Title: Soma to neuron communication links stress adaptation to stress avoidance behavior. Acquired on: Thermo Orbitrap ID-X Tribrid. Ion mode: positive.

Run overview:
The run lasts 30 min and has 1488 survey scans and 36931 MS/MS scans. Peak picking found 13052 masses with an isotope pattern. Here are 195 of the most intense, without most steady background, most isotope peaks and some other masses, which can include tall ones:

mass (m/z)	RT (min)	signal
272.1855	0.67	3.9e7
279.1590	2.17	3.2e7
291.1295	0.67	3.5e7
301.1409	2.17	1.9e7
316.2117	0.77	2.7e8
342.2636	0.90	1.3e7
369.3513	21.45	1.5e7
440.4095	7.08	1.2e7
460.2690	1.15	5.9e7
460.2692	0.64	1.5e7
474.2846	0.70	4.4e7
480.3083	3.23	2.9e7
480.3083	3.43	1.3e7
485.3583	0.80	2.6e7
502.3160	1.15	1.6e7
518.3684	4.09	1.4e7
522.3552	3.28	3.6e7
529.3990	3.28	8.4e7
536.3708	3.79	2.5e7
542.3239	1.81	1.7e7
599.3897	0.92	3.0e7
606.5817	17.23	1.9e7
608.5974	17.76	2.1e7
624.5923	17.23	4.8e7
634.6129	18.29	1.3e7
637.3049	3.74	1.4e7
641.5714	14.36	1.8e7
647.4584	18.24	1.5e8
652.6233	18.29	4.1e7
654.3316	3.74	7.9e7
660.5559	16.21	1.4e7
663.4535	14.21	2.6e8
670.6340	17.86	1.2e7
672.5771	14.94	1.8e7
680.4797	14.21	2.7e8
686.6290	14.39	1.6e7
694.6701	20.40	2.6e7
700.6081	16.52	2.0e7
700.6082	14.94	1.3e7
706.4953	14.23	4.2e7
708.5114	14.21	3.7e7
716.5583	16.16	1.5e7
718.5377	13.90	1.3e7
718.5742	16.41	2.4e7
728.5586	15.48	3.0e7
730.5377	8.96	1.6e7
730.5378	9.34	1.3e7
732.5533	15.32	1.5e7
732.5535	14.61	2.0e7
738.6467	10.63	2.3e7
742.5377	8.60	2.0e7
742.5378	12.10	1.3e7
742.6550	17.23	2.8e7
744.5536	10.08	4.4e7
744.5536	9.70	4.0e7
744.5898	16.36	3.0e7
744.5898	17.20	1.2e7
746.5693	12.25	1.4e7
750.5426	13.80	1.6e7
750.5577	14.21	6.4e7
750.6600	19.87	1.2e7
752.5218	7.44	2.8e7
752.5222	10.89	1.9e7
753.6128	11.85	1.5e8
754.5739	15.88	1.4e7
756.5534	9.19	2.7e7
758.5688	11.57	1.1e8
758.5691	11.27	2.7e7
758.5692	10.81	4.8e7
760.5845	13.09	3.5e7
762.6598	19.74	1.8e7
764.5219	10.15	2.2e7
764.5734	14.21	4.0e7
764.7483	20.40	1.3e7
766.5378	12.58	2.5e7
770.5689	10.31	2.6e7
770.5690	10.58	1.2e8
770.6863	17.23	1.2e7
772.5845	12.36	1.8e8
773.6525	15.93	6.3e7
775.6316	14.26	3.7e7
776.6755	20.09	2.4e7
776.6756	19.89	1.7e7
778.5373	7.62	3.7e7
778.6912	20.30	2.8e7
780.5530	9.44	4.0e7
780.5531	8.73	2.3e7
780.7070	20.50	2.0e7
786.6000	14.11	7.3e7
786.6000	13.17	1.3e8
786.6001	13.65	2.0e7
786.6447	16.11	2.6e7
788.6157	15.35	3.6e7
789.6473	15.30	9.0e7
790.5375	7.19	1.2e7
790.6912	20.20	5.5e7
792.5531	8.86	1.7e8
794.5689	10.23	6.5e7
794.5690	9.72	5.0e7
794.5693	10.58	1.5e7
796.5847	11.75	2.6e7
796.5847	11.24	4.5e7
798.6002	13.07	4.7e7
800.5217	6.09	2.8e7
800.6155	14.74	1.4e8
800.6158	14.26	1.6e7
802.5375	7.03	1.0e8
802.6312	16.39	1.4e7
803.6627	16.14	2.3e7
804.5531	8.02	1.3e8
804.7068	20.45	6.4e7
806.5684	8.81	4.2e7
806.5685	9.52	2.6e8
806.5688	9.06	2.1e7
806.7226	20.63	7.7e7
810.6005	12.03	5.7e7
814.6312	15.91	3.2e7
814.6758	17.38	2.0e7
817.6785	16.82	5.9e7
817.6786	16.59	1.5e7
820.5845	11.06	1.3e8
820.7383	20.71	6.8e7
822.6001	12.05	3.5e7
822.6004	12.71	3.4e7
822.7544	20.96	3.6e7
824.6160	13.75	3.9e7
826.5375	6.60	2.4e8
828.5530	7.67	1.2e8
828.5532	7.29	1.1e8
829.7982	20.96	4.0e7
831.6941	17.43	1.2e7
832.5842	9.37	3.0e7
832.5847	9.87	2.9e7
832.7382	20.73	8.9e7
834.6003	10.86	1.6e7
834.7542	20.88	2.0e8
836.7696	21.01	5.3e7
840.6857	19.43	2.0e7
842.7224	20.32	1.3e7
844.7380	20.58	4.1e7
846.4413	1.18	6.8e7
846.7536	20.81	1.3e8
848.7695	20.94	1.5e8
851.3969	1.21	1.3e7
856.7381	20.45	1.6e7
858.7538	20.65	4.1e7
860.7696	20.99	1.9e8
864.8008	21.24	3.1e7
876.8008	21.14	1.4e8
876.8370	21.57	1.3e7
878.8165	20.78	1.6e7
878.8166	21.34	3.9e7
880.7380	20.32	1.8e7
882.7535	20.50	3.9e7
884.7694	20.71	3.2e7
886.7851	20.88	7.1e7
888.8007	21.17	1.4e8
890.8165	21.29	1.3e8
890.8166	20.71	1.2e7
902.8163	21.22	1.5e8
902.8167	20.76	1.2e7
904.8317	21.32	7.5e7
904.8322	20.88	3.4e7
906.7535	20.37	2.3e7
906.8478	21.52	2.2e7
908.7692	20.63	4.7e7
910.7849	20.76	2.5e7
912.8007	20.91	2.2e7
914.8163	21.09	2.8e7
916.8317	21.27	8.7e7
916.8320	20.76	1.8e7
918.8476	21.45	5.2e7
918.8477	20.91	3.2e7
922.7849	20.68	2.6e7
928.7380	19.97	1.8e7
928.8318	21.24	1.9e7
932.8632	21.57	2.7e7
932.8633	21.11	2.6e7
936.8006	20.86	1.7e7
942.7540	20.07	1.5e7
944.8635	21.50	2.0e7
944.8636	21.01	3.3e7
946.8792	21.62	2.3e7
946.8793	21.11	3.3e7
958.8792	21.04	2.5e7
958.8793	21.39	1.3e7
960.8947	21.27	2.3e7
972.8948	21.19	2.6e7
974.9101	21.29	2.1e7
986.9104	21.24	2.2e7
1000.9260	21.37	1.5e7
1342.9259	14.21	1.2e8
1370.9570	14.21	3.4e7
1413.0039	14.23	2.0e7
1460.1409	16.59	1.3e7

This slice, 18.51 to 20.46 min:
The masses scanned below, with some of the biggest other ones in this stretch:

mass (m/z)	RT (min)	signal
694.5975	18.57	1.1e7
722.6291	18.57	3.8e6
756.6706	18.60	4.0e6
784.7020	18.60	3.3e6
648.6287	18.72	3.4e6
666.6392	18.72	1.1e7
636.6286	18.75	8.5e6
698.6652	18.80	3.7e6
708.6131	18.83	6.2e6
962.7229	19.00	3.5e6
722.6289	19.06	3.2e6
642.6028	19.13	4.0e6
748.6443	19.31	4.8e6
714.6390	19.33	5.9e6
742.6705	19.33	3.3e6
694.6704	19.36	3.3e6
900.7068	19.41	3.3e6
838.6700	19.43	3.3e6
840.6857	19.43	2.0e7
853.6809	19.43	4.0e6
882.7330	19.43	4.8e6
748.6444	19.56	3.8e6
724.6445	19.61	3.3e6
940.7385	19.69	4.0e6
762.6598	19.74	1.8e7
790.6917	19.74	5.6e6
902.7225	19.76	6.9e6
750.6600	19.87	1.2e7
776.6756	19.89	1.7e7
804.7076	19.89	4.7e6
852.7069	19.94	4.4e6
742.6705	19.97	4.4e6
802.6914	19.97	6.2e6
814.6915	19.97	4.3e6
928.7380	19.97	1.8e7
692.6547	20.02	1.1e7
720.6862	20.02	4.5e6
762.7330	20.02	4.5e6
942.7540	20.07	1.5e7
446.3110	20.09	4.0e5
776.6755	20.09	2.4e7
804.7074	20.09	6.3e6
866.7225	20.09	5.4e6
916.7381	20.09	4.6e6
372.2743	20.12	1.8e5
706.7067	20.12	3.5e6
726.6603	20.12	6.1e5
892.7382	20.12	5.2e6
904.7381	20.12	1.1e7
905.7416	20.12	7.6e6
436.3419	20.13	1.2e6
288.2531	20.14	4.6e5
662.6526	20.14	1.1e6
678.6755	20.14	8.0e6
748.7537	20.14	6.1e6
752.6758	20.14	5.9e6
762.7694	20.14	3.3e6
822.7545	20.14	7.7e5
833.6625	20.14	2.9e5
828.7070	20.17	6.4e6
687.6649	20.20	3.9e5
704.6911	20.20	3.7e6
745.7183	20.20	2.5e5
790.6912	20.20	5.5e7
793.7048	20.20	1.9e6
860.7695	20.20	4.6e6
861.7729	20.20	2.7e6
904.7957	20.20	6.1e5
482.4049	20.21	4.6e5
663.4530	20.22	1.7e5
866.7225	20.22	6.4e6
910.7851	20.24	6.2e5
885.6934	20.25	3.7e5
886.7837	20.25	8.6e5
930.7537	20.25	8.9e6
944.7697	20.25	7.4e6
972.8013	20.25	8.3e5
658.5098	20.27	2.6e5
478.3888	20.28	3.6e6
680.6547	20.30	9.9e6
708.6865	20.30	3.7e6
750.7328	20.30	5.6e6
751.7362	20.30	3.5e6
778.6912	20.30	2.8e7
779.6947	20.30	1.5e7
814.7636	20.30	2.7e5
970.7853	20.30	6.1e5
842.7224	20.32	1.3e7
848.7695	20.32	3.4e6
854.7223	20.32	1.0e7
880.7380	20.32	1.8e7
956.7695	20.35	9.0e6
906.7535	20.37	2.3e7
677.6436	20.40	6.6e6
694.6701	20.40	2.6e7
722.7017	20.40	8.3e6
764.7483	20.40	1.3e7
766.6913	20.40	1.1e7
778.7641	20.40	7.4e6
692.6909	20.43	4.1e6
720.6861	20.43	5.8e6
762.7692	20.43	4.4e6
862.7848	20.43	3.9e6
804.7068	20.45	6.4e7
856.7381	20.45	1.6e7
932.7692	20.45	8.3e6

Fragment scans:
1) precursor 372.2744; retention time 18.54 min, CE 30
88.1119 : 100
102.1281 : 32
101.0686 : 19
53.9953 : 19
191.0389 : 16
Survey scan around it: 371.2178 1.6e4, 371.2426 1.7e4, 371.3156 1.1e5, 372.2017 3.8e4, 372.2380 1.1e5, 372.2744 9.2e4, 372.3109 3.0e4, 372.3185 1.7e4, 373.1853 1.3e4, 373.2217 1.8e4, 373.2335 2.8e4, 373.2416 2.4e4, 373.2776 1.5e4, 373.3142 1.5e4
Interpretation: Best ion formula, uncertain: C20H38NO5+. The spectrum may be mixed.
Peak assignments:
  88.1119 C5H14N+
  102.1281 C6H16N+
Ranked candidates for C20H34O5 [M+NH4]+:
  PGD1, CCCCCC(O)C=CC1C(=O)CC(O)C1CCCCCCC(=O)O (26%)
  alprostadil, CCCCCC(O)C=CC1C(O)CC(=O)C1CCCCCCC(=O)O (3%)
  not listed (71%)

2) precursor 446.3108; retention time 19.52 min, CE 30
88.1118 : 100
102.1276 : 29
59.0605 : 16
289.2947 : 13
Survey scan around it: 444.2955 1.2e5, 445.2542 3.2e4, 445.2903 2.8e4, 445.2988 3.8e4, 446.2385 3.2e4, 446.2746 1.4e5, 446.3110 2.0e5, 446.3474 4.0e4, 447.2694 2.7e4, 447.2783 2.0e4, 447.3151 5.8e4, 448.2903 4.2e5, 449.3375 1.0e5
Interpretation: Best ion formula, uncertain: C23H44NO7+. This scan alone may not settle the call. The spectrum may be mixed.
Peak assignments:
  88.1118 C5H14N+
  102.1276 C6H16N+

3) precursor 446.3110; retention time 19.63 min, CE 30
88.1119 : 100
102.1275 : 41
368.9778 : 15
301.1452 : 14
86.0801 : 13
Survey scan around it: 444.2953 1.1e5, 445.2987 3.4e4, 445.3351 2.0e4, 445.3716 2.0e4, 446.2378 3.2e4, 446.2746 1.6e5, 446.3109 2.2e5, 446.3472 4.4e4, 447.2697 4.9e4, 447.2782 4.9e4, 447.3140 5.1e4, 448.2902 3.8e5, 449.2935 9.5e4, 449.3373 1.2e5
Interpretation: Best ion formula, uncertain: C23H44NO7+. This scan alone may not settle the call. The spectrum may be mixed.
Peak assignments:
  88.1119 C5H14N+
  102.1275 C6H16N+

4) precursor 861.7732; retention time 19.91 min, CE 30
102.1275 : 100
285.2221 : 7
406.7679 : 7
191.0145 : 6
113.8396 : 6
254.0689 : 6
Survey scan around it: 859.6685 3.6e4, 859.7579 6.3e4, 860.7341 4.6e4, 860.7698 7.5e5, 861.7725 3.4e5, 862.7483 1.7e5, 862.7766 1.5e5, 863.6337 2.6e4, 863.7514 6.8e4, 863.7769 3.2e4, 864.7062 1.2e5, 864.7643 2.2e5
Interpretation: Best ion formula, uncertain: C54H102NO6+. The selected precursor is its M+1 isotope peak.

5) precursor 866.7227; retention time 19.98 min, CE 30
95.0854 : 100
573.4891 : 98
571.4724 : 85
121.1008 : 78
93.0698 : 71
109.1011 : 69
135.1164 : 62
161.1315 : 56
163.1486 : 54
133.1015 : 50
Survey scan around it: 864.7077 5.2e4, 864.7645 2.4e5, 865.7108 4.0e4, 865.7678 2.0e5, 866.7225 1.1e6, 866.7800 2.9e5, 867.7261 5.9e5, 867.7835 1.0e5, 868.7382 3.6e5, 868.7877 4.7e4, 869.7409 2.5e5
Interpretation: The ion is C55H96NO6+. Likely class: Glycerolipids.
Peak assignments:
  93.0698 C7H9+
  95.0854 C7H11+
  109.1011 C8H13+
  121.1008 C9H13+
  133.1015 C10H13+
  135.1164 C10H15+
  161.1315 C12H17+
  163.1486 C12H19+
  571.4724 C37H63O4+
  573.4891 C40H63NO+•

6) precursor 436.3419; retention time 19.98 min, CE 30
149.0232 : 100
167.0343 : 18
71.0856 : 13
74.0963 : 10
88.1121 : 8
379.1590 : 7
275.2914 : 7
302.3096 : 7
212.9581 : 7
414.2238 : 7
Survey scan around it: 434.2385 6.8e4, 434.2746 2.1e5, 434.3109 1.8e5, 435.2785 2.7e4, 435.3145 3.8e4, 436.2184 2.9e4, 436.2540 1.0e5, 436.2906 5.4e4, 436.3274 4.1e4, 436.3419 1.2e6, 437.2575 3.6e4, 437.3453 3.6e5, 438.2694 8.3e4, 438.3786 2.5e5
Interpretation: C26H46NO4+; most likely C26H42O4 as [M+NH4]+. No structure assigned. Likely class: Benzene and substituted derivatives.
Peak assignments:
  71.0856 C5H11+
  149.0232 C8H5O3+
  167.0343 C8H7O4+
Ranked candidates for C26H42O4 [M+NH4]+:
  Dinonyl phthalate, CCCCCCCCCOC(=O)c1ccccc1C(=O)OCCCCCCCCC (11%)
  Octyl decyl phthalate, CCCCCCCCCCOC(=O)c1ccccc1C(=O)OCCCCCCCC (5%)
  1-O-heptyl 2-O-undecyl benzene-1,2-dicarboxylate, CCCCCCCCCCCOC(=O)c1ccccc1C(=O)OCCCCCCC (4%)
  bis(2-ethylheptyl) benzene-1,2-dicarboxylate, CCCCCC(CC)COC(=O)c1ccccc1C(=O)OCC(CC)CCCCC (3%)
  not listed (77%)

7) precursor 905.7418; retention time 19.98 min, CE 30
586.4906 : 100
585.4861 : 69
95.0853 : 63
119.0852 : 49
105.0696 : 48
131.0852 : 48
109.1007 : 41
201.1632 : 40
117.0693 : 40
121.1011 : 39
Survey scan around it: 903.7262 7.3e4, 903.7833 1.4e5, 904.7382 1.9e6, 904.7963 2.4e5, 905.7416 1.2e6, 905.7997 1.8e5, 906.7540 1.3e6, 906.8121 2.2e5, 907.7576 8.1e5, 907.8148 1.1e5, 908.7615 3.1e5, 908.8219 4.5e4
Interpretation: The ion is C58H98NO6+. Likely class: Glycerolipids. The selected precursor is its M+1 isotope peak.

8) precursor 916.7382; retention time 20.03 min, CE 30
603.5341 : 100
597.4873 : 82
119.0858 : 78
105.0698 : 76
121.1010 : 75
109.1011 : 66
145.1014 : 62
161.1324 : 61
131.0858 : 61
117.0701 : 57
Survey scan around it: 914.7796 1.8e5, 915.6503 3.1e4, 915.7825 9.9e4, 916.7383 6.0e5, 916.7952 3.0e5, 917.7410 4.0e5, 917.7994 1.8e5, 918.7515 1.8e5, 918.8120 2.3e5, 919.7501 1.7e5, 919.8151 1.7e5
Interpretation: The ion is C59H98NO6+. Likely class: Glycerolipids.
Peak assignments:
  105.0698 C8H9+
  109.1011 C8H13+
  117.0701 C9H9+
  119.0858 C9H11+
  121.1010 C9H13+
  131.0858 C10H11+
  145.1014 C11H13+
  161.1324 C12H17+
  597.4873 C39H65O4+
  603.5341 C39H71O4+

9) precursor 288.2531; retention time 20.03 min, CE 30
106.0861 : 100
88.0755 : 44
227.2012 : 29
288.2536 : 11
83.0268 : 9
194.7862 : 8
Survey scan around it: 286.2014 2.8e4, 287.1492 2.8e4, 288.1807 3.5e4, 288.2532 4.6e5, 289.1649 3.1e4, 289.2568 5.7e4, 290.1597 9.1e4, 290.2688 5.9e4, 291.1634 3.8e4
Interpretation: [M+H]+ of C16H33NO3: Lauryl diethanolamide, CCCCCCCCCCCC(=O)N(CCO)CCO, or an isomer much like it. Likely class: Fatty Acyls.
Peak assignments:
  88.0755 C4H10NO+
  106.0861 C4H12NO2+
  288.2536 C16H34NO3+ precursor
Ranked candidates for C16H33NO3 [M+H]+:
  Lauryl diethanolamide, CCCCCCCCCCCC(=O)N(CCO)CCO (16%)
  not listed (84%)

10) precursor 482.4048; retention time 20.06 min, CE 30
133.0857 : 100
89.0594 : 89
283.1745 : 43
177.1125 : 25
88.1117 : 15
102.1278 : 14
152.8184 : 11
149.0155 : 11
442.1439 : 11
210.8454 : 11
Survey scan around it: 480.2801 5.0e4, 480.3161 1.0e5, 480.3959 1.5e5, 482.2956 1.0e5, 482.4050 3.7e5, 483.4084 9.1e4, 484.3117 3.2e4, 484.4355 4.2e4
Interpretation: C25H56NO7+; most likely C25H52O7 as [M+NH4]+. No structure assigned. Likely class: Organooxygen compounds.
Peak assignments:
  283.1745 C12H27O7+
Ranked candidates for C25H52O7 [M+NH4]+:
  CCCCCCCCCCCCCOCCOCCOCCOCCOCCOCCO (28%)
  CCCCCCCCCCCC(C)OCCOCCOCCOCCOCCOCCO (in silico) (6%)
  not listed (66%)

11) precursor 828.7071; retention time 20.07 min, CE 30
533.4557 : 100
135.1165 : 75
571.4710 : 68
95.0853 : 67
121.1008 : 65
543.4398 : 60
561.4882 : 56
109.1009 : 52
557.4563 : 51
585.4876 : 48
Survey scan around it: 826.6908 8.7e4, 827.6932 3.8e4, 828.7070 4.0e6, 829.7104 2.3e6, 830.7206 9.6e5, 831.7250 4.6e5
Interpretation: [M+NH4]+ of TG 49:5, C52H90O6 (rule-based lipid annotation).
Peak assignments:
  95.0853 C7H11+
  109.1009 C8H13+
  121.1008 C9H13+
  135.1165 C10H15+
  533.4557 C34H61O4+
  543.4398 C35H59O4+
  557.4563 C36H61O4+
  561.4882 C36H65O4+
  571.4710 C37H63O4+
  585.4876 C38H65O4+

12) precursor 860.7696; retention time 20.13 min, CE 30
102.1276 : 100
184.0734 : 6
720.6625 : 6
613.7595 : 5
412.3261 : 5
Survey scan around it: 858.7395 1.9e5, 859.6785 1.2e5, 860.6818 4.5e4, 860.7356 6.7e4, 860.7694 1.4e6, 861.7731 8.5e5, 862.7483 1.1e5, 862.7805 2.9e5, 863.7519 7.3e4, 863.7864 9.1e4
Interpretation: The ion is C54H102NO6+.
Peak assignments:
  102.1276 C6H16N+

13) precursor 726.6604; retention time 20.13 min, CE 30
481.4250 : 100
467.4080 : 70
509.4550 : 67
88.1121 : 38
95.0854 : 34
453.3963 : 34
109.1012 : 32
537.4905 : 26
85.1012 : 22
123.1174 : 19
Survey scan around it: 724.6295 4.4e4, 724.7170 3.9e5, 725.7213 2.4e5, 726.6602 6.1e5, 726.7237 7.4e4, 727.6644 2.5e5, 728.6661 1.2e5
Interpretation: The ion is C44H88NO6+. Likely class: Glycerolipids.
Peak assignments:
  85.1012 C6H13+
  95.0854 C7H11+
  109.1012 C8H13+
  123.1174 C9H15+
  467.4080 C29H55O4+
  481.4250 C30H57O4+
  509.4550 C32H61O4+

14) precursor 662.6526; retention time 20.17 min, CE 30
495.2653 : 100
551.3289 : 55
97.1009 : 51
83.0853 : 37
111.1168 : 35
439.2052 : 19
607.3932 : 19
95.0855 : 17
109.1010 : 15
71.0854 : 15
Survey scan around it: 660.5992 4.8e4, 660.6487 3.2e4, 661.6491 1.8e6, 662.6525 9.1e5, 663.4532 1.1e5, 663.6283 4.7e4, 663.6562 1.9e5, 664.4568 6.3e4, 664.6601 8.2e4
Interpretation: Low-mass fragments fit 111.1168 C8H15+, 109.1010 C8H13+, 97.1009 C7H13+, 95.0855 C7H11+, 83.0853 C6H11+, 71.0854 C5H11+.

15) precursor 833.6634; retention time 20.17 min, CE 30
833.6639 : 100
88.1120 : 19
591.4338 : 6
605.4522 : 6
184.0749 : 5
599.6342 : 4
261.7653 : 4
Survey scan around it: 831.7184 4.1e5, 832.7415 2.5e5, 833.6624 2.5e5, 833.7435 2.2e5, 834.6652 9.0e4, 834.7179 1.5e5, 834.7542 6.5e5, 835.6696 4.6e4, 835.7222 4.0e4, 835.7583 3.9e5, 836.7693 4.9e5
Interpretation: Comes out with scan 11, and the two masses fit one molecule, C52H90O6, as [M+NH4]+ there and [M+Na]+ here. So this ion is probably C52H90NaO6+.

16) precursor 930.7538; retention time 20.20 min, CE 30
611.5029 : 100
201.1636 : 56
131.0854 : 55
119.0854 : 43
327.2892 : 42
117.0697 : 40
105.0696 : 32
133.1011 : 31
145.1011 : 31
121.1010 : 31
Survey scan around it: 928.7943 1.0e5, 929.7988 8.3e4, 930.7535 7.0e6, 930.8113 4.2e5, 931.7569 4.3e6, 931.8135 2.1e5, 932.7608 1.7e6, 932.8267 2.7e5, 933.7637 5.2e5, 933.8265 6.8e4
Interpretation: C60H100NO6+; most likely C60H96O6 as [M+NH4]+. No structure assigned. Likely class: Glycerolipids.
Peak assignments:
  105.0696 C8H9+
  117.0697 C9H9+
  119.0854 C9H11+
  121.1010 C9H13+
  131.0854 C10H11+
  133.1011 C10H13+
  145.1011 C11H13+
  201.1636 C15H21+
  327.2892 C20H39O3+
  611.5029 C40H67O4+

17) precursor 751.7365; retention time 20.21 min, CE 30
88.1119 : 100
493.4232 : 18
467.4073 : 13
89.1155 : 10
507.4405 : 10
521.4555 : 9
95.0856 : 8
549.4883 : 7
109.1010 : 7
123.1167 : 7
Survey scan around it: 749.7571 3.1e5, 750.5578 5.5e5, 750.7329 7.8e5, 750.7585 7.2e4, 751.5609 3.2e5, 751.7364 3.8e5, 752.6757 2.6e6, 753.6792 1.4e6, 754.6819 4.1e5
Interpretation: Best ion formula, uncertain: C48H96NO4+. The selected precursor is its M+1 isotope peak.

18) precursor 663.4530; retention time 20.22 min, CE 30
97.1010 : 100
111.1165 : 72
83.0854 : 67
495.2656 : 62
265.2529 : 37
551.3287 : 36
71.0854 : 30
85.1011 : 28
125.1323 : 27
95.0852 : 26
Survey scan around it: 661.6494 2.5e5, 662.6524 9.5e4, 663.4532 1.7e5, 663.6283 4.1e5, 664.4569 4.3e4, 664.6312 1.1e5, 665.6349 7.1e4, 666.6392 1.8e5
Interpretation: Likely Tris(2,4-di-tert-butylphenyl)phosphate, CC(C)(C)c1ccc(OP(=O)(Oc2ccc(C(C)(C)C)cc2C(C)(C)C)Oc2ccc(C(C)(C)C)cc2C(C)(C)C)c(C(C)(C)C)c1 (C42H63O4P, [M+H]+). This scan alone may not settle the call. The spectrum may be mixed.
Peak assignments:
  71.0854 C5H11+
  83.0854 C6H11+
  85.1011 C6H13+
  95.0852 C7H11+
  97.1010 C7H13+
  111.1165 C8H15+
  125.1323 C9H17+
  265.2529 C18H33O+
  495.2656 C30H40O4P+
  551.3287 C34H48O4P+
Ranked candidates for C42H63O4P [M+H]+:
  Tris(2,4-di-tert-butylphenyl)phosphate, CC(C)(C)c1ccc(OP(=O)(Oc2ccc(C(C)(C)C)cc2C(C)(C)C)Oc2ccc(C(C)(C)C)cc2C(C)(C)C)c(C(C)(C)C)c1 (74%)
  tris(3,5-ditert-butylphenyl) phosphate, CC(C)(C)c1cc(OP(=O)(Oc2cc(C(C)(C)C)cc(C(C)(C)C)c2)Oc2cc(C(C)(C)C)cc(C(C)(C)C)c2)cc(C(C)(C)C)c1 (4%)
  not listed (22%)

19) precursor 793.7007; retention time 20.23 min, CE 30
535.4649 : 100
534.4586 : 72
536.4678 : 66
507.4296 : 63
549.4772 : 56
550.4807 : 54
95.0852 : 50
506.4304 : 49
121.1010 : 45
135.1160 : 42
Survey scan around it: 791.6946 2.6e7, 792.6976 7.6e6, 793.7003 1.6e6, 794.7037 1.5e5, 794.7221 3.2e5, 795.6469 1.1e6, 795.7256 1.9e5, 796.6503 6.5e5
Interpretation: Low-mass fragments fit 121.1010 C9H13+, 95.0852 C7H11+.

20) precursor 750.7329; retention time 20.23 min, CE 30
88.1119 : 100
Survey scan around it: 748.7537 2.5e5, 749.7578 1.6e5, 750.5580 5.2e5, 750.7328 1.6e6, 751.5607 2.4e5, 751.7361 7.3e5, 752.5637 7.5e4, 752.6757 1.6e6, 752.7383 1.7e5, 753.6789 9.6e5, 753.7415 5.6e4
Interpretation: Best ion formula, uncertain: C48H96NO4+. This scan alone may not settle the call.

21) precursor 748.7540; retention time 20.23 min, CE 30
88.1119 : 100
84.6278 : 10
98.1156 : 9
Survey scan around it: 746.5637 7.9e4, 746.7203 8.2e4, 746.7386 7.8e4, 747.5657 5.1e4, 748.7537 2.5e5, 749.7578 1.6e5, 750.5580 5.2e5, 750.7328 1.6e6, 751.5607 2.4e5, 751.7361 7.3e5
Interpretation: Best ion formula, uncertain: C49H98NO3+. This scan alone may not settle the call.
Peak assignments:
  88.1119 C5H14N+

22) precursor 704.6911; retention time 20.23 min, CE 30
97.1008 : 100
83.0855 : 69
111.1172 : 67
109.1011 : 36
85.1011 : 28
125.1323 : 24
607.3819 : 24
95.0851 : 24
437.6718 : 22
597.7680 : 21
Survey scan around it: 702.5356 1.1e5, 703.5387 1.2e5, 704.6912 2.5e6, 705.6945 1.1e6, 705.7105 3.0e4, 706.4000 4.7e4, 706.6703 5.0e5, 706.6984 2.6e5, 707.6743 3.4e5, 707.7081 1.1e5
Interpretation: Probably Cer 46:2;O2, C46H89NO3, as [M+H]+.
Peak assignments:
  83.0855 C6H11+
  85.1011 C6H13+
  95.0851 C7H11+
  97.1008 C7H13+
  109.1011 C8H13+
  111.1172 C8H15+
  125.1323 C9H17+

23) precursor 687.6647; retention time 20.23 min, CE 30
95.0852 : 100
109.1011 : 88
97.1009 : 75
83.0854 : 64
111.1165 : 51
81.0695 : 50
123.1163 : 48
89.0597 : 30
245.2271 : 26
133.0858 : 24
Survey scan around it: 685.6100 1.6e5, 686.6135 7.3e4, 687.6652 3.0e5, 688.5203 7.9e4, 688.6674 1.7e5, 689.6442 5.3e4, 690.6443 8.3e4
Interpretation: C46H87O3+; most likely C46H86O3 as [M+H]+. No structure assigned.
Peak assignments:
  81.0695 C6H9+
  83.0854 C6H11+
  95.0852 C7H11+
  97.1009 C7H13+
  109.1011 C8H13+
  111.1165 C8H15+
  123.1163 C9H15+

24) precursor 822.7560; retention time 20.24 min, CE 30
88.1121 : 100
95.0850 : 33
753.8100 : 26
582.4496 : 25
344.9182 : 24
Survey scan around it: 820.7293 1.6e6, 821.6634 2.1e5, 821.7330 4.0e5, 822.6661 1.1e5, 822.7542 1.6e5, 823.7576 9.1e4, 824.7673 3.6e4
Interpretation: The ion is C51H100NO6+. This scan alone may not settle the call.
Peak assignments:
  95.0850 C7H11+

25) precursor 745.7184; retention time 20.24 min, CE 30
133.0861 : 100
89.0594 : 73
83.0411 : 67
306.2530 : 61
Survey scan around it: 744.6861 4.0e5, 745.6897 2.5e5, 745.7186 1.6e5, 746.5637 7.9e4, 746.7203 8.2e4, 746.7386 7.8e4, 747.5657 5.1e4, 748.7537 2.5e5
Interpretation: Best ion formula, uncertain: C48H93N2O3+. This ion alone may not settle the call. The spectrum may be mixed.

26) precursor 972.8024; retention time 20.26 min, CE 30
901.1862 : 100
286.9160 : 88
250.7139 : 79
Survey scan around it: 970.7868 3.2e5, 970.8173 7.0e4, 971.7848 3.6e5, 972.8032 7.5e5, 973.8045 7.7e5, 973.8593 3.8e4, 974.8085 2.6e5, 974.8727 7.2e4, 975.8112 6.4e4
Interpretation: The ion is C63H106NO6+. This scan alone may not settle the call. Some main peaks are unassigned, so the spectrum may be mixed.

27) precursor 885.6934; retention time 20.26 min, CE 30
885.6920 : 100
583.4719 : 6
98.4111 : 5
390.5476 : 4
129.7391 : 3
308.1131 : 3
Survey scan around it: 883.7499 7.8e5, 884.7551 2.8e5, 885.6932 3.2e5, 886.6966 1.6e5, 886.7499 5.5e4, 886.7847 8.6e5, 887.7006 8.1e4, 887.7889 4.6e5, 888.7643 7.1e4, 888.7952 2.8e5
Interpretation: The ion is C56H94NaO6+. This scan alone may not settle the call.

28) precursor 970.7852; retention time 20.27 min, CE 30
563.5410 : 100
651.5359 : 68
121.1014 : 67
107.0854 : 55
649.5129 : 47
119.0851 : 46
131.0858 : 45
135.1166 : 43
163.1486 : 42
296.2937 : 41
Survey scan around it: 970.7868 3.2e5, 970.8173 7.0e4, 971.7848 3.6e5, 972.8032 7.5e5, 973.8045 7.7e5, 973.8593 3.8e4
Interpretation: The ion is C63H104NO6+. Likely class: Glycerolipids.
Peak assignments:
  107.0854 C8H11+
  119.0851 C9H11+
  121.1014 C9H13+
  131.0858 C10H11+
  135.1166 C10H15+
  163.1486 C12H19+
  296.2937 C19H38NO+
  563.5410 C40H69N+•
  651.5359 C46H69NO+•

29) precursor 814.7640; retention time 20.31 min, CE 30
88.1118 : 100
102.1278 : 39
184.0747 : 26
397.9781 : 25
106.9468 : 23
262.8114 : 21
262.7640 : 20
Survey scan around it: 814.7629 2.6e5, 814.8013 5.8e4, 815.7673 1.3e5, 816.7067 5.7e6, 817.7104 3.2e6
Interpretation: Low-mass fragments fit 102.1278 C6H16N+, 88.1118 C5H14N+.

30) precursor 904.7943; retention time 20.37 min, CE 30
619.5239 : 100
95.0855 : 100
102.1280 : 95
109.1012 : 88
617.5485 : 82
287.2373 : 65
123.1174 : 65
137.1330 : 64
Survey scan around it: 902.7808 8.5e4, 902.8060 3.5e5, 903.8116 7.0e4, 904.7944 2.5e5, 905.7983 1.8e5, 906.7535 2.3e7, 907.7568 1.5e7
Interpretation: The ion is C56H106NO7+. Likely class: Glycerolipids. This scan alone may not settle the call.
Peak assignments:
  95.0855 C7H11+
  109.1012 C8H13+
  123.1174 C9H15+
  137.1330 C10H17+
  287.2373 C20H31O+
  617.5485 C40H73O4+

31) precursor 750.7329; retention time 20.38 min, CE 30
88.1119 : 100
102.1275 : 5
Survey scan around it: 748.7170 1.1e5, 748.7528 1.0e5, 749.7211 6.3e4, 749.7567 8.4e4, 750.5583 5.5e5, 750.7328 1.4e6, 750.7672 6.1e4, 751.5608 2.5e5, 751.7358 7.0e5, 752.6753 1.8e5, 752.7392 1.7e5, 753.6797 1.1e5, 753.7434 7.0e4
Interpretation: Best ion formula, uncertain: C48H96NO4+.

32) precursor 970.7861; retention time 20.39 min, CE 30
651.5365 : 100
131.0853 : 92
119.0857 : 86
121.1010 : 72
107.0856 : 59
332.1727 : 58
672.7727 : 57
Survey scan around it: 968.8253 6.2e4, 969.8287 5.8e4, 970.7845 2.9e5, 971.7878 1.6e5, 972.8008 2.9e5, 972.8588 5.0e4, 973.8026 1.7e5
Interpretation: Best ion formula, uncertain: C63H104NO6+.
Peak assignments:
  107.0856 C8H11+
  119.0857 C9H11+
  121.1010 C9H13+
  131.0853 C10H11+
  651.5365 C46H69NO+•

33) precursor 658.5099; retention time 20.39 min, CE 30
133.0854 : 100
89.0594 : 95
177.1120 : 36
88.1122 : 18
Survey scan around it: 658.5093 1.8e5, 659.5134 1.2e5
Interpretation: Best ion formula, uncertain: C33H72NO11+. Likely class: Organooxygen compounds.
Peak assignments:
  89.0594 C4H9O2+
  133.0854 C6H13O3+
  177.1120 C8H17O4+
Ranked candidates for C33H68O11 [M+NH4]+:
  C13-Alcohol-10-ethoxylate, CCCCCCCCCCCCCOCCOCCOCCOCCOCCOCCOCCOCCOCCOCCO (16%)
  not listed (84%)

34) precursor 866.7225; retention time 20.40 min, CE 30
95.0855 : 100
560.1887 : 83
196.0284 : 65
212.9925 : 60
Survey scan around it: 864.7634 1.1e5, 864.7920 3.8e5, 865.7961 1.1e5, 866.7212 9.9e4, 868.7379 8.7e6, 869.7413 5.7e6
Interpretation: Best ion formula, uncertain: C53H97NNaO6+. This ion alone may not settle the call.
Peak assignments:
  95.0855 C7H11+

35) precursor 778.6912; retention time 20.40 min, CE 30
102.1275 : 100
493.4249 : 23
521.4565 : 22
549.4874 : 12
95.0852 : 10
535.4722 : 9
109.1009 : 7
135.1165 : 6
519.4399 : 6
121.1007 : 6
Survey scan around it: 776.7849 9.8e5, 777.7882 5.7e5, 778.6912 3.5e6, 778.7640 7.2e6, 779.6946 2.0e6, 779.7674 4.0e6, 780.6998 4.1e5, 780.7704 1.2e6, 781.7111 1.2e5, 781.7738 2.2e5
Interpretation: The ion is C48H92NO6+. Likely class: Glycerolipids.
Peak assignments:
  95.0852 C7H11+
  109.1009 C8H13+
  121.1007 C9H13+
  135.1165 C10H15+
  493.4249 C31H57O4+
  519.4399 C33H59O4+
  521.4565 C33H61O4+
  535.4722 C34H63O4+
  549.4874 C35H65O4+

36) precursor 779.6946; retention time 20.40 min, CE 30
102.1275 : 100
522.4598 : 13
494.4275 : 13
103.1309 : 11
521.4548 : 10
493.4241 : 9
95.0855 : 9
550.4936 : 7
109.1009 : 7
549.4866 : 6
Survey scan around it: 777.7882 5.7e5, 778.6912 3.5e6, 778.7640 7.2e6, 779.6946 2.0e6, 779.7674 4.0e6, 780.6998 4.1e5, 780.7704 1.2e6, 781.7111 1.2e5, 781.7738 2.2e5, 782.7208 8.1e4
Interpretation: The ion is C48H92NO6+. Likely class: Glycerolipids. The selected precursor is its M+1 isotope peak. The spectrum may be mixed.

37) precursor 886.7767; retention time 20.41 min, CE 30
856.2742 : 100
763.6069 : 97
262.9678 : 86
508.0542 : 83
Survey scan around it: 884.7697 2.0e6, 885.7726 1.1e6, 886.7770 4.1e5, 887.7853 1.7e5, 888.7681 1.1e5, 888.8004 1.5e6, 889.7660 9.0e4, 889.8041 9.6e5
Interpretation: Best ion formula, uncertain: C56H102NO6+. The selected precursor is its M+2 isotope peak.

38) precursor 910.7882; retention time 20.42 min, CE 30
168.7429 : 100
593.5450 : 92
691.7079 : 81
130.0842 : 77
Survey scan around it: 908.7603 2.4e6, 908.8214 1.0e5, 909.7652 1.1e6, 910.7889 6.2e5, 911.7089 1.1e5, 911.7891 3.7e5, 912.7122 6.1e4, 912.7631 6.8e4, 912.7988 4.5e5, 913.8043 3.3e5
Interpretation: The ion is C58H104NO6+. This scan alone may not settle the call.

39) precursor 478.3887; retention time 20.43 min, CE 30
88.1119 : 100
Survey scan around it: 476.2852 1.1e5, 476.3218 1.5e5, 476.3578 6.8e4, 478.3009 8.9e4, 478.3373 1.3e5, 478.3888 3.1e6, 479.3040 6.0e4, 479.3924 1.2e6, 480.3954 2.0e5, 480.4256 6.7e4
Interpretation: The ion is C29H52NO4+.
Peak assignments:
  88.1119 C5H14N+

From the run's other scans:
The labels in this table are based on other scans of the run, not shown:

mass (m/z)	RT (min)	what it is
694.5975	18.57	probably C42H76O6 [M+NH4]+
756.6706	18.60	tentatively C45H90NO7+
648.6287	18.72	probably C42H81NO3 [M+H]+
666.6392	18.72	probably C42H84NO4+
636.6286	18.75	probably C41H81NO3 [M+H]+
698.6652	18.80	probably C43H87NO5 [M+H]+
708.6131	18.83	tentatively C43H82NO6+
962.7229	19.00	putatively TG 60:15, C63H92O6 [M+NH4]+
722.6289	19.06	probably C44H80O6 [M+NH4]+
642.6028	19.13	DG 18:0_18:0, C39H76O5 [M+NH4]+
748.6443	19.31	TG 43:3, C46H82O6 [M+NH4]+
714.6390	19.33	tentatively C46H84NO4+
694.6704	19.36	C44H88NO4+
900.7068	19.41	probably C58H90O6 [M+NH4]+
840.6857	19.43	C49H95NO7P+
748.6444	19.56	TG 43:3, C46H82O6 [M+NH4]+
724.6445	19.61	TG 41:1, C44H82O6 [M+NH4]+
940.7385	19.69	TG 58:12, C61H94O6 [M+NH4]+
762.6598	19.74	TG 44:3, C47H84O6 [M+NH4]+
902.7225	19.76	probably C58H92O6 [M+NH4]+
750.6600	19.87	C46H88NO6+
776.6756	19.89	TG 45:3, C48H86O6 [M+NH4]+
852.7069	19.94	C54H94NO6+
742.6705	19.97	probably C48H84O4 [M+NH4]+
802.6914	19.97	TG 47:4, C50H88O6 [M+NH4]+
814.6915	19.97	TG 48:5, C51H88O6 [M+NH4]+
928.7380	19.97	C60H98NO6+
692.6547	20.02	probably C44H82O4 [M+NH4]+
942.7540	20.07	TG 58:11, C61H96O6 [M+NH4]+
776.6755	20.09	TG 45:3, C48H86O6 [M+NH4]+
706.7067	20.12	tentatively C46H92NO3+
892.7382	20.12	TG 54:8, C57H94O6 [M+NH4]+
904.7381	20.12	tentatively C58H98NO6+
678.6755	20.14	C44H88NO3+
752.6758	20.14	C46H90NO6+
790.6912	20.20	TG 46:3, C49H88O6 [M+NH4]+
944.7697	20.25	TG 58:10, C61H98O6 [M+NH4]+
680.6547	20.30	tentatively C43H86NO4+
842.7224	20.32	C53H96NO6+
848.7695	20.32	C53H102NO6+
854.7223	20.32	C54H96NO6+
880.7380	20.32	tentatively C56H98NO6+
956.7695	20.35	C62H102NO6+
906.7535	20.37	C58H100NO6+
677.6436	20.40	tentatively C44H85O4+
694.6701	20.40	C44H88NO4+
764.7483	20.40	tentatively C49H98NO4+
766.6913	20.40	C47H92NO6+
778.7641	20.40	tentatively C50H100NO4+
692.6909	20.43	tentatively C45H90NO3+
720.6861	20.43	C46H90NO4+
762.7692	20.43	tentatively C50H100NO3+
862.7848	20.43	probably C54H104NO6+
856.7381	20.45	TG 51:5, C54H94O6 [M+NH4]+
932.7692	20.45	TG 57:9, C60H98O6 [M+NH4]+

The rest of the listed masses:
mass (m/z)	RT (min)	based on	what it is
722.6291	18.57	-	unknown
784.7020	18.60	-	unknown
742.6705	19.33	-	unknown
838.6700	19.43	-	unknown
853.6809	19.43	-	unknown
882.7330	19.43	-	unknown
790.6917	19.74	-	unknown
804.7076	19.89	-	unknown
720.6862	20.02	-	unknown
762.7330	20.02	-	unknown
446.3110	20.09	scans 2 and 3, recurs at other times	tentatively C23H44NO7+ (the spectrum may be mixed) (perhaps background, or a peak's tail)
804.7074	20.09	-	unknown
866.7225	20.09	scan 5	C55H96NO6+
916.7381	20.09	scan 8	C59H98NO6+
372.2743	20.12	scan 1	tentatively C20H38NO5+ (the spectrum may be mixed)
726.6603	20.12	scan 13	C44H88NO6+
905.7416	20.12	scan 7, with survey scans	probably an isotope peak of 904.7381
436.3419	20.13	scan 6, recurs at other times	probably C26H42O4 [M+NH4]+ (perhaps background, or a peak's tail)
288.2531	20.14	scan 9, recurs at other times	Lauryl diethanolamide or an isomer, C16H33NO3 [M+H]+, usually a lab contaminant (perhaps background, or a peak's tail)
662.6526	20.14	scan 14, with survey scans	probably an isotope peak of 661.6491
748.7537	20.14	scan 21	tentatively C49H98NO3+
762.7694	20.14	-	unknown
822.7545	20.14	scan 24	probably C51H100NO6+
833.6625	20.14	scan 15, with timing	probably [M+Na]+ of the molecule that gives 828.7070 (TG 49:5)
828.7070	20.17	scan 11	TG 49:5, C52H90O6 [M+NH4]+
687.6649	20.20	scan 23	probably C46H86O3 [M+H]+
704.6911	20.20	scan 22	likely Cer 46:2;O2, C46H89NO3 [M+H]+
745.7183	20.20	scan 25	tentatively C48H93N2O3+ (the spectrum may be mixed)
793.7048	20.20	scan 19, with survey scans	probably an isotope peak of 790.6912
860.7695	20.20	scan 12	C54H102NO6+
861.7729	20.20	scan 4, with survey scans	probably an isotope peak of 860.7695
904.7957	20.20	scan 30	probably C56H106NO7+
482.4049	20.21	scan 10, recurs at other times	probably C25H52O7 [M+NH4]+ (perhaps background, or a peak's tail)
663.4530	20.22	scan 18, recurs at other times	likely Tris(2,4-di-tert-butylphenyl)phosphate, C42H63O4P [M+H]+ (the spectrum may be mixed), usually a lab contaminant (perhaps background, or a peak's tail)
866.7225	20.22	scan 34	tentatively C53H97NNaO6+
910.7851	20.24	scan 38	probably C58H104NO6+
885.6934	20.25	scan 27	probably C56H94NaO6+
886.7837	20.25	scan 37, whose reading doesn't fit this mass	unknown
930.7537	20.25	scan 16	probably C60H96O6 [M+NH4]+
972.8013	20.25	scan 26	probably C63H106NO6+ (the spectrum may be mixed)
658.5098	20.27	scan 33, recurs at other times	tentatively C33H72NO11+ (perhaps background, or a peak's tail)
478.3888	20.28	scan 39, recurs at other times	C29H52NO4+ (perhaps background, or a peak's tail)
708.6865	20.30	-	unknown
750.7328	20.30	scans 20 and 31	tentatively C48H96NO4+
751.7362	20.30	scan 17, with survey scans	probably an isotope peak of 750.7328
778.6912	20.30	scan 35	C48H92NO6+
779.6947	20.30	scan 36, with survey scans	probably an isotope peak of 778.6912
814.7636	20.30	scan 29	unknown
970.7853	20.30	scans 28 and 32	C63H104NO6+
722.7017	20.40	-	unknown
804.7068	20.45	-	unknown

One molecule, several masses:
- At 20.17 min, 2 masses probably come from one molecule, TG 49:5 (C52H90O6): 828.7070 [M+NH4]+ and 833.6625 [M+Na]+.